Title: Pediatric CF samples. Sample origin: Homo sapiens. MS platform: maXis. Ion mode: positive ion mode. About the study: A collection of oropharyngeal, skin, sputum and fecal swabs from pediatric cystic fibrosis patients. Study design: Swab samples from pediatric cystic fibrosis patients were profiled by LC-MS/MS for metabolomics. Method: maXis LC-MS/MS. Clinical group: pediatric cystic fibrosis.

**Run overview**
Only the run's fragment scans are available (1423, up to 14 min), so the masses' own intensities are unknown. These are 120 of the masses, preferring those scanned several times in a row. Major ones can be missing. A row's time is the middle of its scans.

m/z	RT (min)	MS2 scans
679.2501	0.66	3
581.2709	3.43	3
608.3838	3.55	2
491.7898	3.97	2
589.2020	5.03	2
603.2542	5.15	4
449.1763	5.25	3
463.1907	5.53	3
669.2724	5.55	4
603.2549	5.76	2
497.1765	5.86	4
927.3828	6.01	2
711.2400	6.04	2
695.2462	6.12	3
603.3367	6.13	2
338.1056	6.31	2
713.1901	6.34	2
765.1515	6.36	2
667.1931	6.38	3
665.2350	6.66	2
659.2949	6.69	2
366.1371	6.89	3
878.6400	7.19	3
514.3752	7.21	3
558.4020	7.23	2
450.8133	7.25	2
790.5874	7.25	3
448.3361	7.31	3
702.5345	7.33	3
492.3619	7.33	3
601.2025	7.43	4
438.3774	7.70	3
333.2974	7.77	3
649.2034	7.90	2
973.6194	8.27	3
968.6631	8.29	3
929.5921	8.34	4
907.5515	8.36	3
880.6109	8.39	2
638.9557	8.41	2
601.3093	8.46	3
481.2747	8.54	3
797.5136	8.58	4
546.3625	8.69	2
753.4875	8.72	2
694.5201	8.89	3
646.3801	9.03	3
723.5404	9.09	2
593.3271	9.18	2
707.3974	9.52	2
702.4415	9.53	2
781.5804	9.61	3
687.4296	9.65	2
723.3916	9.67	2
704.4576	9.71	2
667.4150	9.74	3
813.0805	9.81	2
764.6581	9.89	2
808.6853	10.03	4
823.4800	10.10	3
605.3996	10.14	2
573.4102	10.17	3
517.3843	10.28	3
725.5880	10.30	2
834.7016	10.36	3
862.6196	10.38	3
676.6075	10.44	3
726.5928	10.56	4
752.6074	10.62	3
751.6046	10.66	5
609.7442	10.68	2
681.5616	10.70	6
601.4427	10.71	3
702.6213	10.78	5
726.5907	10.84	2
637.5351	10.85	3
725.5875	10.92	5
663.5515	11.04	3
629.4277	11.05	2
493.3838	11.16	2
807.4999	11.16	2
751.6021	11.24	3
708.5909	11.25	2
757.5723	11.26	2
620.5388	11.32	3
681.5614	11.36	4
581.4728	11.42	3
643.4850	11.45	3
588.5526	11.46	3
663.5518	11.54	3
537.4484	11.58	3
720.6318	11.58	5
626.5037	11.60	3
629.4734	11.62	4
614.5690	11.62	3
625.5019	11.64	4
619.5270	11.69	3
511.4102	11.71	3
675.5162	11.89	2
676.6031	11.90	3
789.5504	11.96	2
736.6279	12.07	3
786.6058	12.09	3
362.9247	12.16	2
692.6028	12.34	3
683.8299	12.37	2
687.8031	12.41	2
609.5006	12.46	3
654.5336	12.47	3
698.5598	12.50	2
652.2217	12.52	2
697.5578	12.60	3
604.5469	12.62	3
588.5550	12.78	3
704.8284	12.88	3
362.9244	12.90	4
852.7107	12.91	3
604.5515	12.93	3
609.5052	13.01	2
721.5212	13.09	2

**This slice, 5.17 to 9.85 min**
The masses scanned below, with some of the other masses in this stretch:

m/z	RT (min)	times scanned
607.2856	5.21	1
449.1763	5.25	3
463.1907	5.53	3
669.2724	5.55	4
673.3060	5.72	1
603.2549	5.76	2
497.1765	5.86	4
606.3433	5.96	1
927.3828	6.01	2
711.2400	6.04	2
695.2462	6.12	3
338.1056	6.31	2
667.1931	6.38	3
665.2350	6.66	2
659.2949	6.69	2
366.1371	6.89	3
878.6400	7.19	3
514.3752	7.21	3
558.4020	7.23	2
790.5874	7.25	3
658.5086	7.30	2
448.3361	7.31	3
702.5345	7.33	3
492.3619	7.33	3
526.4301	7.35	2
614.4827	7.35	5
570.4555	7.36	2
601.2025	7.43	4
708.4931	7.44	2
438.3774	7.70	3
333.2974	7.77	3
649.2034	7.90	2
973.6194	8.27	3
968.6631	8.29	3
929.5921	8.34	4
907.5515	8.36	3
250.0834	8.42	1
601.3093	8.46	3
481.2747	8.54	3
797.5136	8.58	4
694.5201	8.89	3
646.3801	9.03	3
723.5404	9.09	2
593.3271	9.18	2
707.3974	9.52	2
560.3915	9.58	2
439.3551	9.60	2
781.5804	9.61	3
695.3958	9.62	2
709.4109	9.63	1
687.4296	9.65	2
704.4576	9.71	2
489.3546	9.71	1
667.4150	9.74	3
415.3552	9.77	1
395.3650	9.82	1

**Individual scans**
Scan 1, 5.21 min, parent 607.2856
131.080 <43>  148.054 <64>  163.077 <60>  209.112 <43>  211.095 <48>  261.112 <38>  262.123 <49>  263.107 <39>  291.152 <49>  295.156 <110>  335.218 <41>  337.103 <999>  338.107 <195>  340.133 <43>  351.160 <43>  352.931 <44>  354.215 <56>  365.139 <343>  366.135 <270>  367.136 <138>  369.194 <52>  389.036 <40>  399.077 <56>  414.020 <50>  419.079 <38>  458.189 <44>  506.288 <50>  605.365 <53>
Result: No formula scored well. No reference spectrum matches.

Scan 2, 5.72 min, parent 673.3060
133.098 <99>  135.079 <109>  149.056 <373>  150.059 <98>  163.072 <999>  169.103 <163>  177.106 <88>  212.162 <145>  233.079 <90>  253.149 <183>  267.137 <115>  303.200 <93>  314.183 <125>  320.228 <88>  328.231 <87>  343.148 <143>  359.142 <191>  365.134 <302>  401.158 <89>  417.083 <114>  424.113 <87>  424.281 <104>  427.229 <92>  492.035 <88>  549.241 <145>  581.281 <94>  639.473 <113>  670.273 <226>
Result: Tentative composition C32H49O15+. This ion alone may not settle the call. Much of the strong signal is not assigned to this ion.

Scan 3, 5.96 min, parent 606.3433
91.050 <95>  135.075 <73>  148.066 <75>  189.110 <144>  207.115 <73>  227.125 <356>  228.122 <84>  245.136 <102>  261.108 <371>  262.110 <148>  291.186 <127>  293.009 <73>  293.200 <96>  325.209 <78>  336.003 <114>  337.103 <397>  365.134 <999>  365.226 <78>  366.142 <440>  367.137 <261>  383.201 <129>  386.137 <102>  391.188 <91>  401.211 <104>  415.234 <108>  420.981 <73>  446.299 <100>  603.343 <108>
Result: Tentative composition C29H52NO12+. A better scan would help confirm this.

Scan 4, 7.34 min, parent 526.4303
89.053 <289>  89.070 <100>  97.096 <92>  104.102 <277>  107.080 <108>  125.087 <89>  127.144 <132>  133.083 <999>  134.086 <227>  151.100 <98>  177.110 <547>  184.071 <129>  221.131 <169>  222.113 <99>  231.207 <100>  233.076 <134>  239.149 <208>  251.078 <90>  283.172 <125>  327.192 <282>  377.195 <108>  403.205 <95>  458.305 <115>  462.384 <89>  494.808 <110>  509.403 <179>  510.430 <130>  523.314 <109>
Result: Tentative composition C27H60NO8+. Much of the strong signal is not assigned to this ion.

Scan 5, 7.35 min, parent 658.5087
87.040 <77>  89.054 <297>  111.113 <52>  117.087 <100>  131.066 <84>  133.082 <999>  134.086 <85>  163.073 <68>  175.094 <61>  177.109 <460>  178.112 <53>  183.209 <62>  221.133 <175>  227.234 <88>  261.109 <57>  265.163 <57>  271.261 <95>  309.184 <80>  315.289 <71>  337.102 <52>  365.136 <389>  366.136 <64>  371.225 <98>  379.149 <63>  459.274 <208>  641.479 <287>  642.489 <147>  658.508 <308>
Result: Ion formula C33H72NO11+; adduct and structure open. A better scan would help confirm this. Much of the strong signal is not assigned to this ion.

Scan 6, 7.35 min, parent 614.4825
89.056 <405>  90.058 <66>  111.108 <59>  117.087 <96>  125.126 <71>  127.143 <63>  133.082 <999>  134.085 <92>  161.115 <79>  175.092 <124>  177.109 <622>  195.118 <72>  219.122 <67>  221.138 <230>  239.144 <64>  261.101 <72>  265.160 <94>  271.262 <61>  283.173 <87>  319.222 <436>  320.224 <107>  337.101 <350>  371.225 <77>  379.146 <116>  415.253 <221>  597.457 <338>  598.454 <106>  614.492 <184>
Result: Ion formula C31H68NO10+; adduct and structure open. A better scan would help confirm this. Much of the strong signal is not assigned to this ion.

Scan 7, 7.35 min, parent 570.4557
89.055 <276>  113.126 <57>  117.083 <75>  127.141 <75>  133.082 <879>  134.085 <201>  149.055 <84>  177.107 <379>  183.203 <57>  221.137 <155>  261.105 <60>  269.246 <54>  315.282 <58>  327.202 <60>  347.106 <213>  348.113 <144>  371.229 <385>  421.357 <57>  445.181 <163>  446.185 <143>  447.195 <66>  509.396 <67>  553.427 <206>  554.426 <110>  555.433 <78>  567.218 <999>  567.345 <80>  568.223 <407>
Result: Tentative composition C29H64NO9+. A better scan would help confirm this. Much of the strong signal is not assigned to this ion.

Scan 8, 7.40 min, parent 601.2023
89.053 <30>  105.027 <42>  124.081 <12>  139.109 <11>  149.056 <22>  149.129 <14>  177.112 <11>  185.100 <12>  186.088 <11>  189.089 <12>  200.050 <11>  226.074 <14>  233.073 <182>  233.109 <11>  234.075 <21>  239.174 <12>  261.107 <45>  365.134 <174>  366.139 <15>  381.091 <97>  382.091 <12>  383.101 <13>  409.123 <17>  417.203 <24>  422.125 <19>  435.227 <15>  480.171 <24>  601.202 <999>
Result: Tentative composition C32H34NaO10+. A better scan would help confirm this.

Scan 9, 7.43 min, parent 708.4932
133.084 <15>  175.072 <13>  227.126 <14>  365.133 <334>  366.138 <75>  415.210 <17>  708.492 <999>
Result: Ranked ion formulas (unconfirmed): C42H66N3O6+ 0.09. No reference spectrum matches.

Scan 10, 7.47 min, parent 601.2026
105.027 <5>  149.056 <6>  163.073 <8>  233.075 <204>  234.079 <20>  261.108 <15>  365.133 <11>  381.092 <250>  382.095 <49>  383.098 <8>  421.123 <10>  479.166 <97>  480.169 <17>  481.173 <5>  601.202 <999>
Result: Tentative composition C32H34NaO10+. A better scan would help confirm this.
Annotated peaks:
601.202 = C32H34NaO10+ precursor
479.166 = C25H28NaO8+
421.123 = C22H22NaO7+
381.092 = C19H18NaO7+
261.108 = C13H18NaO4+

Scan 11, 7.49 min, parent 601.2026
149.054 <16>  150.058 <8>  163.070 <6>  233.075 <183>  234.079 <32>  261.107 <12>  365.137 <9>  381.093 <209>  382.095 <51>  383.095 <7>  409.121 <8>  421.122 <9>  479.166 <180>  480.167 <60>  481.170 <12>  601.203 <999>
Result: Tentative composition C32H34NaO10+. A better scan would help confirm this.
Annotated peaks:
601.203 = C32H34NaO10+ precursor
479.166 = C25H28NaO8+
421.122 = C22H22NaO7+
381.093 = C19H18NaO7+
365.137 = C22H21O5+

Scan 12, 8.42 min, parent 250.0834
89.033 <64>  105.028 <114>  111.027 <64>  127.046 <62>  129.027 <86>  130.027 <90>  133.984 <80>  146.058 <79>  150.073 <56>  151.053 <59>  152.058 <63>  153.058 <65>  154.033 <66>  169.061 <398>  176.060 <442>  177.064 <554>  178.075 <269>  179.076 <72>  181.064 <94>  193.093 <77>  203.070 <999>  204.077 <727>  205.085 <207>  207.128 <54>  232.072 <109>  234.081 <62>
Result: Neutral losses: H2O to 232.072, CH2O2 to 204.077. No formula scored well. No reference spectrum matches.

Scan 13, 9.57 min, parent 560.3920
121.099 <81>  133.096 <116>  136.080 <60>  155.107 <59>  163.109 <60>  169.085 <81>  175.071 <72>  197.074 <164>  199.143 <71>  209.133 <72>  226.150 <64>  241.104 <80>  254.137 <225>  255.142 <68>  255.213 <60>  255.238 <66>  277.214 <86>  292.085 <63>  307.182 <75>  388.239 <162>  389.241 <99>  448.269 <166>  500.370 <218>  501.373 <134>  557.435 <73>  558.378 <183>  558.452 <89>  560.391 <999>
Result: Tentative composition C31H55NNaO6+. A better scan would help confirm this.

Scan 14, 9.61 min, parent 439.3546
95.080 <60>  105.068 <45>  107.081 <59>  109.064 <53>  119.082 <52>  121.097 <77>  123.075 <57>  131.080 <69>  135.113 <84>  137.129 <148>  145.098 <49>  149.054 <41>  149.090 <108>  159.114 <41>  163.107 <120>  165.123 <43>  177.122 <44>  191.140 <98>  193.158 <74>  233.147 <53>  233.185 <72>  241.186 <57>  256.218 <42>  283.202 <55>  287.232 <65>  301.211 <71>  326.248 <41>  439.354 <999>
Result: Tentative composition C30H47O2+.

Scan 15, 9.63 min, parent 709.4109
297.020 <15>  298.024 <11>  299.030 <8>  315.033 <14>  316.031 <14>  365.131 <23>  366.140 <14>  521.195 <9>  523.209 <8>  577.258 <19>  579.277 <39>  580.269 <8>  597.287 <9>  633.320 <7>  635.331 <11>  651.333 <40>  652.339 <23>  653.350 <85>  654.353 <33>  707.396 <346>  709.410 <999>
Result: Neutral losses: C4H8 to 653.350. Ranked ion formulas (unconfirmed): C33H61N2O14+ 0.08. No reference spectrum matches.

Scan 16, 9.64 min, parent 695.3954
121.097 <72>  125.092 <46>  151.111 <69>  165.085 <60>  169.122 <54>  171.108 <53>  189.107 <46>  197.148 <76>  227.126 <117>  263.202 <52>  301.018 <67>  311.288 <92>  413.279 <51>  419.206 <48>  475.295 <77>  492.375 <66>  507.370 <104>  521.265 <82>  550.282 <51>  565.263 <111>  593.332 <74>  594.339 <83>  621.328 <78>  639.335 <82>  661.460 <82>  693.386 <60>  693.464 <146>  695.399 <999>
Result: Neutral losses: C4H8 to 639.335. Small ions: 169.122 C10H17O2+. No formula scored well. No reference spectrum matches.

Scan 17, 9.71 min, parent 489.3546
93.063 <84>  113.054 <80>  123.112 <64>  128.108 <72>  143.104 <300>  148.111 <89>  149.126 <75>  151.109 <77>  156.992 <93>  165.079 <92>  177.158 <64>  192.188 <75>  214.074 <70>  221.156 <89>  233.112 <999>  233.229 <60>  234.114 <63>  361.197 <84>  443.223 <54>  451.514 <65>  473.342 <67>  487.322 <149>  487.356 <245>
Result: Tentative composition C28H50NaO5+. A better scan would help confirm this. Much of the strong signal is not assigned to this ion.

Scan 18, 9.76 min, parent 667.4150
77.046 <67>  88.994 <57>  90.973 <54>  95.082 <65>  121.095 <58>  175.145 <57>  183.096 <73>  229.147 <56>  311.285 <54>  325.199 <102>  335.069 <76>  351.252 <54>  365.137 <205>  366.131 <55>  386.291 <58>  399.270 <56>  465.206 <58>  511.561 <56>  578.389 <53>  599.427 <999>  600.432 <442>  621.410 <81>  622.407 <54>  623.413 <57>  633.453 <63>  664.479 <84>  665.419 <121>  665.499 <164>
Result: Tentative composition C38H60NaO8+. A better scan would help confirm this.
Annotated peaks:
621.410 = C37H58NaO6+
399.270 = C20H40NaO6+
365.137 = C22H21O5+
351.252 = C21H35O4+

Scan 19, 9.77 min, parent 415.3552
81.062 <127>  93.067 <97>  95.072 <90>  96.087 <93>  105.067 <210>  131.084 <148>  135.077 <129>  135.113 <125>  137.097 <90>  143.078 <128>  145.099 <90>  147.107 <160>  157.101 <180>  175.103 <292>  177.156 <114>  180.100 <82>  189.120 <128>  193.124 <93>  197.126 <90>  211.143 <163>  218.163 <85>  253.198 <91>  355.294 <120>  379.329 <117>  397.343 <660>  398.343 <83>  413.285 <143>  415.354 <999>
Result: Tentative composition C28H47O2+.

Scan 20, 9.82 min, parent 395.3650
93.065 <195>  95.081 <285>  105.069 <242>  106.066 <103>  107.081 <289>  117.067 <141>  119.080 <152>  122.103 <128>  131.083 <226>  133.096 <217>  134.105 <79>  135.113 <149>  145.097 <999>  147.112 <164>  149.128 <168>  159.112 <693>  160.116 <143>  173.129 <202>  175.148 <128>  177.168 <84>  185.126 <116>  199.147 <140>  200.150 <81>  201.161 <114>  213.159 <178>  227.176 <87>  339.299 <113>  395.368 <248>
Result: Ion formula C29H47+; adduct and structure open. A better scan would help confirm this. Much of the strong signal is not assigned to this ion.

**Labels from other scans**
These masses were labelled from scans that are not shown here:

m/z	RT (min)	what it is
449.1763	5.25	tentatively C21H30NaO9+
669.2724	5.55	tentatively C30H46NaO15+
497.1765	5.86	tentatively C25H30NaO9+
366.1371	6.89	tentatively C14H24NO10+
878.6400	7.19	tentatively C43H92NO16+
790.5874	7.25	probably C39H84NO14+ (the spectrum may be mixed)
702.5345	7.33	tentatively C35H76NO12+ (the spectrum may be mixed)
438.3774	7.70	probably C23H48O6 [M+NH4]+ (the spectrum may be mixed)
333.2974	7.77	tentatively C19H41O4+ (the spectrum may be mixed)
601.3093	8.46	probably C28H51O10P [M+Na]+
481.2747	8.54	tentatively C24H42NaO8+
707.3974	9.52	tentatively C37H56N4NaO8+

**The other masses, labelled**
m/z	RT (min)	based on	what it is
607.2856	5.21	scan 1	no label
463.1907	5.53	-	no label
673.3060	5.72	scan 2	tentatively C32H49O15+ (the spectrum may be mixed)
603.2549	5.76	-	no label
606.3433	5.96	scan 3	tentatively C29H52NO12+
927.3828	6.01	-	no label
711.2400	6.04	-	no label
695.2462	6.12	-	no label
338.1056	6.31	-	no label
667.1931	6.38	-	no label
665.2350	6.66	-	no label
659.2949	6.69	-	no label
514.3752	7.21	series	probably an ethoxylated polymer, one of a series with steps of C2H4O
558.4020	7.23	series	probably an ethoxylated polymer, one of a series with steps of C2H4O
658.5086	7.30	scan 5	probably C33H72NO11+ (the spectrum may be mixed)
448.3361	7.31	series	probably an ethoxylated polymer, one of a series with steps of C2H4O
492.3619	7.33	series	probably an ethoxylated polymer, one of a series with steps of C2H4O
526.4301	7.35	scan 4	tentatively C27H60NO8+ (the spectrum may be mixed)
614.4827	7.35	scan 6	probably C31H68NO10+ (the spectrum may be mixed)
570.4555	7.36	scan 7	tentatively C29H64NO9+ (the spectrum may be mixed)
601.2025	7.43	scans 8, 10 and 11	tentatively C32H34NaO10+
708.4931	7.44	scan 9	no label
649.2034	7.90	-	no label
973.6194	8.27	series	probably an ethoxylated polymer, one of a series with steps of C2H4O
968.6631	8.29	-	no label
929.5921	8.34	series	probably an ethoxylated polymer, one of a series with steps of C2H4O
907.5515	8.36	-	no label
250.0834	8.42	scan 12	no label
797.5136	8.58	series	probably an ethoxylated polymer, one of a series with steps of C2H4O
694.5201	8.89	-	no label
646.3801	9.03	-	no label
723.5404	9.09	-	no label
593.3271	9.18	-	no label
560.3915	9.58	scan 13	tentatively C31H55NNaO6+
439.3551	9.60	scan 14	tentatively C30H47O2+
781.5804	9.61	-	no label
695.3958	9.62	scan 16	no label
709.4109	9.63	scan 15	no label
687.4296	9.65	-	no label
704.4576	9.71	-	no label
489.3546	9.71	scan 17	tentatively C28H50NaO5+ (the spectrum may be mixed)
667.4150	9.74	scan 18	tentatively C38H60NaO8+
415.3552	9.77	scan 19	tentatively C28H47O2+
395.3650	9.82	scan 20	probably C29H47+ (the spectrum may be mixed)